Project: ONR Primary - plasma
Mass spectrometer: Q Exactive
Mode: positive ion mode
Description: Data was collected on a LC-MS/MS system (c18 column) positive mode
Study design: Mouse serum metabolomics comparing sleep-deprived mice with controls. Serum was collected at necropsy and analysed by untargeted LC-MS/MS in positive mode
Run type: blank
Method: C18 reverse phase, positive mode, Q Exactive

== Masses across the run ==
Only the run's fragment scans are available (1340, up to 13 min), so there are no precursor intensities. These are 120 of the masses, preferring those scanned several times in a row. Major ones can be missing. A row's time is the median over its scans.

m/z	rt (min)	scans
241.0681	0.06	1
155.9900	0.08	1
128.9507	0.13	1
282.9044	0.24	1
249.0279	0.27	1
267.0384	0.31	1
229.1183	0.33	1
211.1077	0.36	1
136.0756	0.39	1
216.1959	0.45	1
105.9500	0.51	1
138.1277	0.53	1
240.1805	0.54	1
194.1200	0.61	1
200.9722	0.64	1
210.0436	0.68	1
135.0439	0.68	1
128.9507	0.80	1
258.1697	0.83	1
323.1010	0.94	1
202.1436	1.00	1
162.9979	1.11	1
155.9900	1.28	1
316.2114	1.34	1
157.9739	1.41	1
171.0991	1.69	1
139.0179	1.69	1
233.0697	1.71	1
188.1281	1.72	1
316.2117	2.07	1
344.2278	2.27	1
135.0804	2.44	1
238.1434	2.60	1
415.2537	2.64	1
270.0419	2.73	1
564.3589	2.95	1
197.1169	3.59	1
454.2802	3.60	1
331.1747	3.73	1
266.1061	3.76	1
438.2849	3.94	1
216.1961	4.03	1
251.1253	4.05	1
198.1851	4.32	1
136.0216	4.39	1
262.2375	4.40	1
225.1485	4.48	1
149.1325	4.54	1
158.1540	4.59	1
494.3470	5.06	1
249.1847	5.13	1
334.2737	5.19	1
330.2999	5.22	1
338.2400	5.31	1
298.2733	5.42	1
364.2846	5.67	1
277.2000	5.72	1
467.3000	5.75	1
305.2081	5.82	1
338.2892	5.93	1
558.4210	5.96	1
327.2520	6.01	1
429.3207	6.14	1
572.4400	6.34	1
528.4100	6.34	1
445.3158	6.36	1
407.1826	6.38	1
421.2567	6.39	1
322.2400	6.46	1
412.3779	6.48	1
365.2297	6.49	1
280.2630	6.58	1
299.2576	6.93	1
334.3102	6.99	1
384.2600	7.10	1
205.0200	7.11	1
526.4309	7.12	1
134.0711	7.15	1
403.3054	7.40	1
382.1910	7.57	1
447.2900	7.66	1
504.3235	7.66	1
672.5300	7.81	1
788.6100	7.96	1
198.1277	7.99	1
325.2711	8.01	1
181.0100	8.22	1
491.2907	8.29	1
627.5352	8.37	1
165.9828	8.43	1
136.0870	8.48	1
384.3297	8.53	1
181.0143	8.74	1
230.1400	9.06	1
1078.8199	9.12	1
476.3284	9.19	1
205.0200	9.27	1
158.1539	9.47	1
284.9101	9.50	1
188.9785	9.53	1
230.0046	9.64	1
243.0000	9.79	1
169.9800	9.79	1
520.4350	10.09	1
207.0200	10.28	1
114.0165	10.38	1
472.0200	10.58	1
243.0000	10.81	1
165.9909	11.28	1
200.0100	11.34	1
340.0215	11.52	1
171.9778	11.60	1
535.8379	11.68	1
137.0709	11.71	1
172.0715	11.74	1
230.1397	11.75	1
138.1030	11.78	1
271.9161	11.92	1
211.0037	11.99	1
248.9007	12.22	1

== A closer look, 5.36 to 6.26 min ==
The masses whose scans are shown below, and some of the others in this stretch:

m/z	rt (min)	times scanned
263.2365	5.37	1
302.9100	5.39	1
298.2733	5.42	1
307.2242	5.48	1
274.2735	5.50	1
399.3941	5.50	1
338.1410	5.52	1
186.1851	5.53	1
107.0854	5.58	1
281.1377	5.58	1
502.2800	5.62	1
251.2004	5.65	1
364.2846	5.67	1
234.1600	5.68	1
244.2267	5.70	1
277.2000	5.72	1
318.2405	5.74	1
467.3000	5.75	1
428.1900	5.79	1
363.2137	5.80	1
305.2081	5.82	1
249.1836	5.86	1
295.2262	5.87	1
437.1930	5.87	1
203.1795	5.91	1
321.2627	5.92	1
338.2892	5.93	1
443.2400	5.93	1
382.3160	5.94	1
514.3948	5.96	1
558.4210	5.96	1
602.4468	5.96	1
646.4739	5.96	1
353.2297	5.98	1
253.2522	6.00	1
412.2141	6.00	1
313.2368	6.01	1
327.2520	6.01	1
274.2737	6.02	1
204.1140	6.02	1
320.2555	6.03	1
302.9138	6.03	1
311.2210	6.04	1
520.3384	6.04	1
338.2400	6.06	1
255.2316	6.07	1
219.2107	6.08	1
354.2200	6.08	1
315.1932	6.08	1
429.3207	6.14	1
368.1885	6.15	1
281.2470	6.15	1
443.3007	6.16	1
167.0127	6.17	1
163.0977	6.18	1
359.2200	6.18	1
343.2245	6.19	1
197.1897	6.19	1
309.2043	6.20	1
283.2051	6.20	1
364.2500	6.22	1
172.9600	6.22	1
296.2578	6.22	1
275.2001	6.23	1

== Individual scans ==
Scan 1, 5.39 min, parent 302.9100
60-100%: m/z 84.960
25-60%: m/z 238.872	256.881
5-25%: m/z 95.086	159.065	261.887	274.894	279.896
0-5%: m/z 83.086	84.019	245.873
Likely inorganic or metal-containing ion.

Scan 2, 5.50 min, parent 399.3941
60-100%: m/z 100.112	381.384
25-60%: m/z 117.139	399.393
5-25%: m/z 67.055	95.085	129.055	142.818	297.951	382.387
C24H51N2O2+; most likely C24H50N2O2 as [M+H]+. No structure assigned.
Peaks: m/z 67.055 C5H7+; m/z 95.085 C7H11+; m/z 100.112 C6H14N+; m/z 117.139 C6H17N2+; m/z 381.384 C24H49N2O+ (H2O lost); m/z 399.393 C24H51N2O2+ (precursor)

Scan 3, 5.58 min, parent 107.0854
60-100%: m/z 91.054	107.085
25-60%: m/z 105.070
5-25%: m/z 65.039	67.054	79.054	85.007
The ion is C8H11+.
Peaks: m/z 65.039 C5H5+ (C3H6 lost); m/z 67.054 C5H7+ (C3H4 lost); m/z 79.054 C6H7+ (C2H4 lost); m/z 91.054 C7H7+ (CH4 lost); m/z 107.085 C8H11+ (precursor)

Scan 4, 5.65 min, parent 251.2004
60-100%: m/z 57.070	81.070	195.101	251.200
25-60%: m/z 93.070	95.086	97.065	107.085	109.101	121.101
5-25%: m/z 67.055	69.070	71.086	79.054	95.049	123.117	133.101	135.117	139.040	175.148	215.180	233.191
The ion is C16H27O2+.
Peaks: m/z 57.070 C4H9+; m/z 67.055 C5H7+; m/z 69.070 C5H9+; m/z 71.086 C5H11+; m/z 79.054 C6H7+; m/z 81.070 C6H9+; m/z 93.070 C7H9+; m/z 95.049 C6H7O+; m/z 95.086 C7H11+; m/z 97.065 C6H9O+; m/z 107.085 C8H11+; m/z 109.101 C8H13+; m/z 121.101 C9H13+; m/z 123.117 C9H15+; m/z 133.101 C10H13+; m/z 135.117 C10H15+; m/z 175.148 C13H19+ (C3H8O2 lost); m/z 215.180 C16H23+ (2 H2O lost); m/z 233.191 C16H25O+ (H2O lost); m/z 251.200 C16H27O2+ (precursor)

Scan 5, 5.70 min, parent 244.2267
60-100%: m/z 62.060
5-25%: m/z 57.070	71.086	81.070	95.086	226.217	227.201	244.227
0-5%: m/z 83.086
Putatively N-lauroylethanolamine (C14H29NO2, [M+H]+): CCCCCCCCCCCC(=O)NCCO Shorthand NAE 12:0. Branching and double-bond position are not determined by this spectrum. Belongs to Organic nitrogen compounds > Organonitrogen compounds.
Peaks: m/z 57.070 C4H9+; m/z 62.060 C2H8NO+; m/z 71.086 C5H11+; m/z 81.070 C6H9+; m/z 95.086 C7H11+; m/z 226.217 C14H28NO+ (H2O lost); m/z 227.201 C14H27O2+ (NH3 lost); m/z 244.227 C14H30NO2+ (precursor)

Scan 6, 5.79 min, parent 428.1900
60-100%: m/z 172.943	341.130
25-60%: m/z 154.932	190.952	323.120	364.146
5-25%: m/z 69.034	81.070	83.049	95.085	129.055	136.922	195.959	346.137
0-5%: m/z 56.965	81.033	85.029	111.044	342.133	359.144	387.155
Low-mass fragments fit 95.085 C7H11+, 83.049 C5H7O+, 81.070 C6H9+, 69.034 C4H5O+.

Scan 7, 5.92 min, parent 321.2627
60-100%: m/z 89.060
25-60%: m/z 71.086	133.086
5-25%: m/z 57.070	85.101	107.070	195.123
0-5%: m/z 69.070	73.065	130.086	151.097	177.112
C17H37O5+; most likely C17H36O5 as [M+H]+. No structure assigned.
Peaks: m/z 57.070 C4H9+; m/z 69.070 C5H9+; m/z 71.086 C5H11+; m/z 85.101 C6H13+; m/z 107.070 C4H11O3+; m/z 195.123 C8H19O5+

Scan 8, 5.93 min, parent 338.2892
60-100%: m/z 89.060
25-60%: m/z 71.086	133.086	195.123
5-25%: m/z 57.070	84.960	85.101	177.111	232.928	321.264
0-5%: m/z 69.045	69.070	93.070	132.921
Appears at about the same time as scan 7, and together they fit one molecule, C17H36O5, as [M+H]+ there and [M+NH4]+ here. The ion is then C17H40NO5+.
Candidates for C17H36O5 [M+NH4]+, with the chance of each: 2-[2-[2-(2-nonoxyethoxy)ethoxy]ethoxy]ethanol, CCCCCCCCCOCCOCCOCCOCCO: 0.29; 2-[2-[2-[2-(7-methyloctoxy)ethoxy]ethoxy]ethoxy]ethanol, CC(C)CCCCCCOCCOCCOCCOCCO: 0.18; 2-[2-[2-[2-(6-methyloctoxy)ethoxy]ethoxy]ethoxy]ethanol, CCC(C)CCCCCOCCOCCOCCOCCO: 0.09; something else: 0.44
Peaks: m/z 57.070 C4H9+; m/z 71.086 C5H11+; m/z 85.101 C6H13+; m/z 195.123 C8H19O5+; m/z 321.264 C17H37O5+ (NH3 lost)

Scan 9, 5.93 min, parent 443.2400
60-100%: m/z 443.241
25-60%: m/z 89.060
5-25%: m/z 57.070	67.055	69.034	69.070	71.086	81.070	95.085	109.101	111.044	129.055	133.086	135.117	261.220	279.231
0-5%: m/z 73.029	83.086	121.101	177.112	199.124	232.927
Ion formula probably C24H36NaO6+.
Peaks: m/z 57.070 C4H9+; m/z 67.055 C5H7+; m/z 69.034 C4H5O+; m/z 69.070 C5H9+; m/z 71.086 C5H11+; m/z 73.029 C3H5O2+; m/z 81.070 C6H9+; m/z 83.086 C6H11+; m/z 95.085 C7H11+; m/z 109.101 C8H13+; m/z 111.044 C6H7O2+; m/z 121.101 C9H13+; m/z 129.055 C6H9O3+; m/z 135.117 C10H15+; m/z 261.220 C16H30NaO+; m/z 279.231 C18H31O2+; m/z 443.241 C24H36NaO6+ (precursor)

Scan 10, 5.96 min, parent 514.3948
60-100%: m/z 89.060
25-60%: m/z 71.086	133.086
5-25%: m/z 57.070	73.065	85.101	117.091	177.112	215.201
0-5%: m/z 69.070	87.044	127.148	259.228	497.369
C25H56NO9+; most likely C25H52O9 as [M+NH4]+. No structure assigned. Class: Organooxygen compounds.
Candidates for C25H52O9 [M+NH4]+, with the chance of each: CCCCCCCCCOCCOCCOCCOCCOCCOCCOCCOCCO: 0.46; CC(C)CCCCCCOCCOCCOCCOCCOCCOCCOCCOCCO (in silico): 0.03; something else: 0.51
Peaks: m/z 57.070 C4H9+; m/z 69.070 C5H9+; m/z 71.086 C5H11+; m/z 73.065 C4H9O+; m/z 85.101 C6H13+; m/z 87.044 C4H7O2+; m/z 89.060 C4H9O2+; m/z 117.091 C6H13O2+; m/z 133.086 C6H13O3+; m/z 177.112 C8H17O4+; m/z 215.201 C13H27O2+; m/z 259.228 C15H31O3+; m/z 497.369 C25H53O9+ (NH3 lost)

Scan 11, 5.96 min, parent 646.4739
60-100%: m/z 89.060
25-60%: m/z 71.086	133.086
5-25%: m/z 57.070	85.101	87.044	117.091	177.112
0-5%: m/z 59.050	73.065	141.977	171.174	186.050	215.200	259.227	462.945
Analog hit: Polidocanol | CCCCCCCCCCCCOCCOCCOCCOCCOCCOCCOCCOCCOCCO | [M+NH4]+ | delta +46.0055 | +CH2O2. Ion C31H68NO12+, neutral C31H64O12. Treat the relationship as a lead only.
Peaks: m/z 57.070 C4H9+; m/z 71.086 C5H11+; m/z 73.065 C4H9O+; m/z 85.101 C6H13+; m/z 87.044 C4H7O2+; m/z 89.060 C4H9O2+; m/z 117.091 C6H13O2+; m/z 133.086 C6H13O3+; m/z 177.112 C8H17O4+; m/z 215.200 C13H27O2+; m/z 259.227 C15H31O3+

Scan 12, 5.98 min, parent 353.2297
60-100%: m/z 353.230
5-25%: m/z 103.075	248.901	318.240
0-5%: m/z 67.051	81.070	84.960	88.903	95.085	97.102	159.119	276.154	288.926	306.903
Ion formula probably C18H34NaO5+. This ion alone may not settle the call.

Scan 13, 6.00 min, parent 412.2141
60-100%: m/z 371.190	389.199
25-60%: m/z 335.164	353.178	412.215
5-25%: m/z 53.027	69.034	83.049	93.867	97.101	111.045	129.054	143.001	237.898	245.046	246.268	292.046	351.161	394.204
Losses from the precursor: H2O to 394.204. Low-mass fragments fit 111.045 C6H7O2+, 97.101 C7H13+, 83.049 C5H7O+, 69.034 C4H5O+.

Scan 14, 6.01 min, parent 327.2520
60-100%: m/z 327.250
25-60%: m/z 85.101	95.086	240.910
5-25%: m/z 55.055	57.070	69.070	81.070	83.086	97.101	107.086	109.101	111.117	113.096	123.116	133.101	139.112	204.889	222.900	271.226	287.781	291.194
Low-mass fragments fit 139.112 C9H15O+, 123.116 C9H15+, 113.096 C7H13O+, 111.117 C8H15+, 109.101 C8H13+, 107.086 C8H11+, 97.101 C7H13+, 95.086 C7H11+, 85.101 C6H13+, 83.086 C6H11+, 81.070 C6H9+, 69.070 C5H9+, 57.070 C4H9+, 55.055 C4H7+.

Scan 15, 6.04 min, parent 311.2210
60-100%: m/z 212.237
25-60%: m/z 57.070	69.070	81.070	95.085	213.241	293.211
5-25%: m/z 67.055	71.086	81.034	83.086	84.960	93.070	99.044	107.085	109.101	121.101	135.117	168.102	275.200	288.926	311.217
The ion is C18H31O4+.
Peaks: m/z 57.070 C4H9+; m/z 67.055 C5H7+; m/z 69.070 C5H9+; m/z 71.086 C5H11+; m/z 81.034 C5H5O+; m/z 81.070 C6H9+; m/z 83.086 C6H11+; m/z 93.070 C7H9+; m/z 95.085 C7H11+; m/z 99.044 C5H7O2+; m/z 107.085 C8H11+; m/z 109.101 C8H13+; m/z 121.101 C9H13+; m/z 135.117 C10H15+; m/z 275.200 C18H27O2+ (2 H2O lost); m/z 293.211 C18H29O3+ (H2O lost)

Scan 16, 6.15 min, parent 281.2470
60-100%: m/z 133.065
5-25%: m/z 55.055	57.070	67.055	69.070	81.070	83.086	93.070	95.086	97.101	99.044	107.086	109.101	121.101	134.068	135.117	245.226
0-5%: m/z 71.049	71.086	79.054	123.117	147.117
The ion is C18H33O2+.

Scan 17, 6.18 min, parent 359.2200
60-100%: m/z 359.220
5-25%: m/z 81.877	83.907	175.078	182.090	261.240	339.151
Ion formula probably C20H32NaO4+. This scan alone may not settle the call.

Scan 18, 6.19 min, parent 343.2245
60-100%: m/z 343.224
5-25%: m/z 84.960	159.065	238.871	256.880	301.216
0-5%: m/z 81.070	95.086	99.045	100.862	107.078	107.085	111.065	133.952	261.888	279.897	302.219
Ion formula probably C20H32NaO3+. This ion alone may not settle the call.

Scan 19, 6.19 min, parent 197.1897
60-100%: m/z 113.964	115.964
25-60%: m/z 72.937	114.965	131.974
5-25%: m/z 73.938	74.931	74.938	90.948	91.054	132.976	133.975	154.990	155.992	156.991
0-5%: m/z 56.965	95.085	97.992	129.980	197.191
The ion is C13H25O+. Possibly formed in the source. Much of the strong signal is not assigned to this ion.

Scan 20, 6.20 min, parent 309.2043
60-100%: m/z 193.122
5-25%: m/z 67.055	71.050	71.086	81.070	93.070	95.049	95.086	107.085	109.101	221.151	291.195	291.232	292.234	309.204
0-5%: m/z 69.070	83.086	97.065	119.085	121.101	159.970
Ion formula probably C18H29O4+. This scan alone may not settle the call.
Peaks: m/z 67.055 C5H7+; m/z 71.050 C4H7O+; m/z 71.086 C5H11+; m/z 81.070 C6H9+; m/z 93.070 C7H9+; m/z 95.049 C6H7O+; m/z 95.086 C7H11+; m/z 107.085 C8H11+; m/z 109.101 C8H13+; m/z 193.122 C12H17O2+; m/z 291.195 C18H27O3+ (H2O lost); m/z 309.204 C18H29O4+ (precursor)

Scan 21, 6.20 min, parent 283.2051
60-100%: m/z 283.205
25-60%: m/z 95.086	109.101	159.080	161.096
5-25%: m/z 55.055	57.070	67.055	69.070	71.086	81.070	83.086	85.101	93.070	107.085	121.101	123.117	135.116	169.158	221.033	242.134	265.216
The ion is C20H27O+.
Peaks: m/z 55.055 C4H7+; m/z 57.070 C4H9+; m/z 67.055 C5H7+; m/z 69.070 C5H9+; m/z 71.086 C5H11+; m/z 81.070 C6H9+; m/z 83.086 C6H11+; m/z 85.101 C6H13+; m/z 93.070 C7H9+; m/z 95.086 C7H11+; m/z 107.085 C8H11+; m/z 109.101 C8H13+; m/z 121.101 C9H13+; m/z 123.117 C9H15+; m/z 135.116 C10H15+; m/z 159.080 C11H11O+; m/z 161.096 C11H13O+; m/z 169.158 C11H21O+; m/z 283.205 C20H27O+ (precursor)

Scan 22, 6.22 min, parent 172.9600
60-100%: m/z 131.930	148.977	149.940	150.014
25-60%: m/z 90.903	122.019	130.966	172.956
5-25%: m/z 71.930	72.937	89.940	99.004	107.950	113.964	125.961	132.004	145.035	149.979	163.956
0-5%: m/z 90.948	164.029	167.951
Likely inorganic or metal-containing ion.

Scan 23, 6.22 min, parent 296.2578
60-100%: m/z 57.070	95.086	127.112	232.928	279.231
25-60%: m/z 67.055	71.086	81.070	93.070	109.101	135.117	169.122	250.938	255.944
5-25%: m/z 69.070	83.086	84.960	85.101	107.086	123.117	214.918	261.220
C18H34NO2+; most likely C18H30O2 as [M+NH4]+. No structure assigned.
Peaks: m/z 57.070 C4H9+; m/z 67.055 C5H7+; m/z 69.070 C5H9+; m/z 71.086 C5H11+; m/z 81.070 C6H9+; m/z 83.086 C6H11+; m/z 85.101 C6H13+; m/z 93.070 C7H9+; m/z 95.086 C7H11+; m/z 107.086 C8H11+; m/z 109.101 C8H13+; m/z 123.117 C9H15+; m/z 127.112 C8H15O+; m/z 135.117 C10H15+; m/z 169.122 C10H17O2+; m/z 261.220 C18H29O+ (H2O + NH3 lost); m/z 279.231 C18H31O2+ (NH3 lost)

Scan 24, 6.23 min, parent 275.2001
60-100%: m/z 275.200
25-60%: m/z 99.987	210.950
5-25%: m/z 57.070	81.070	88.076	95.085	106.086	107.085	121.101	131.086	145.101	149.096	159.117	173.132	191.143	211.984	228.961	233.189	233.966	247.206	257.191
The ion is C18H27O2+.
Peaks: m/z 57.070 C4H9+; m/z 81.070 C6H9+; m/z 95.085 C7H11+; m/z 107.085 C8H11+; m/z 121.101 C9H13+; m/z 131.086 C10H11+; m/z 145.101 C11H13+; m/z 149.096 C10H13O+; m/z 159.117 C12H15+; m/z 173.132 C13H17+; m/z 191.143 C13H19O+ (C5H8O lost); m/z 233.189 C16H25O+ (C2H2O lost); m/z 247.206 C17H27O+ (CO lost); m/z 257.191 C18H25O+ (H2O lost); m/z 275.200 C18H27O2+ (precursor)

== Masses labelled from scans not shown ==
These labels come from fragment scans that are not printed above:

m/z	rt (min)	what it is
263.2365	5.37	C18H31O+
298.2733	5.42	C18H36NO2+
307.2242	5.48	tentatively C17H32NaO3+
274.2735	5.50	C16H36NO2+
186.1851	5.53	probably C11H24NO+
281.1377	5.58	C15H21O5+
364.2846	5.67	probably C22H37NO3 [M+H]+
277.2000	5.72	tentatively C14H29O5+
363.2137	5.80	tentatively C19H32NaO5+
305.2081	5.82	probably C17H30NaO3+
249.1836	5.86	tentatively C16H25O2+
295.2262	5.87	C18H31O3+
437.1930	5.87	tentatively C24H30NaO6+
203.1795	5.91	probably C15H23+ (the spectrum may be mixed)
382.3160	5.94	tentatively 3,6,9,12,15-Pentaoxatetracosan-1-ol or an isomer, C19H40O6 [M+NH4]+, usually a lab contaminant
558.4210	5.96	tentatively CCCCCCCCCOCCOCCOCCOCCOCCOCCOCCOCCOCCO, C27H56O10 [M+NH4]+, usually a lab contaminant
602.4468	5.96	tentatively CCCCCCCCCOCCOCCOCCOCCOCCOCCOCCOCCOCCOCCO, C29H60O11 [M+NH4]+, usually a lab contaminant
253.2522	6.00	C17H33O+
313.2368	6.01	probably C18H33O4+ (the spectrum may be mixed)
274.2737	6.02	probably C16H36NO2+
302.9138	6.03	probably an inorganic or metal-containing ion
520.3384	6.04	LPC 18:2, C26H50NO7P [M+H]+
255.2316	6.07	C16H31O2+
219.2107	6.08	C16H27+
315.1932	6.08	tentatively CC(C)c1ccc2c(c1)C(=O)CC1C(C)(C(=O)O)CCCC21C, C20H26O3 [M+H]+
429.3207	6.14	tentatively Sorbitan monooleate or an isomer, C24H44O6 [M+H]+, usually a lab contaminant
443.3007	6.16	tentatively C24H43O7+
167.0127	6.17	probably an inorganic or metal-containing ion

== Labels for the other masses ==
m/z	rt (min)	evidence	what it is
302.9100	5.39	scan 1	probably an inorganic or metal-containing ion
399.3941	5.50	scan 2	probably C24H50N2O2 [M+H]+
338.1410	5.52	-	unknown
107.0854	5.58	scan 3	C8H11+
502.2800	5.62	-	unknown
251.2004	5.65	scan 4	C16H27O2+
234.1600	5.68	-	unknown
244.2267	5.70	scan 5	putatively N-lauroylethanolamine or an isomer, C14H29NO2 [M+H]+
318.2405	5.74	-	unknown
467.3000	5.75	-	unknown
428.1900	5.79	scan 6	unknown
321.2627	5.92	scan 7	probably C17H36O5 [M+H]+
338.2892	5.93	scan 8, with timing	probably [M+NH4]+ of the molecule that gives 321.2627 (C17H36O5)
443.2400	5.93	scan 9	tentatively C24H36NaO6+
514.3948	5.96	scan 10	probably C25H52O9 [M+NH4]+, in a PEG-type series, so probably a contaminant
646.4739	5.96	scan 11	probably C31H64O12 [M+NH4]+, in a PEG-type series, so probably a contaminant
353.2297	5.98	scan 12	tentatively C18H34NaO5+
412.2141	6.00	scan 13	unknown
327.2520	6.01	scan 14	unknown
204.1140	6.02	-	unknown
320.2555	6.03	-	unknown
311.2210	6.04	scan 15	C18H31O4+
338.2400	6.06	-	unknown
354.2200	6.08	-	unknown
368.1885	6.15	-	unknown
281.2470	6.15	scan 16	probably C18H33O2+
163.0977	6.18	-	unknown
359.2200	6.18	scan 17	tentatively C20H32NaO4+
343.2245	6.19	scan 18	tentatively C20H32NaO3+
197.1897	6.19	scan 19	probably C13H25O+ (the spectrum may be mixed)
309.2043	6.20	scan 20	tentatively C18H29O4+
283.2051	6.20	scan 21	C20H27O+
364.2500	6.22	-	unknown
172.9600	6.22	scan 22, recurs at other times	probably an inorganic or metal-containing ion (perhaps background, or a peak's tail)
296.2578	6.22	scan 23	probably C18H30O2 [M+NH4]+
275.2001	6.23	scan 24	C18H27O2+

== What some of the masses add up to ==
- At 5.92 min, 2 masses probably come from one molecule, C17H36O5: 321.2627 [M+H]+ and 338.2892 [M+NH4]+.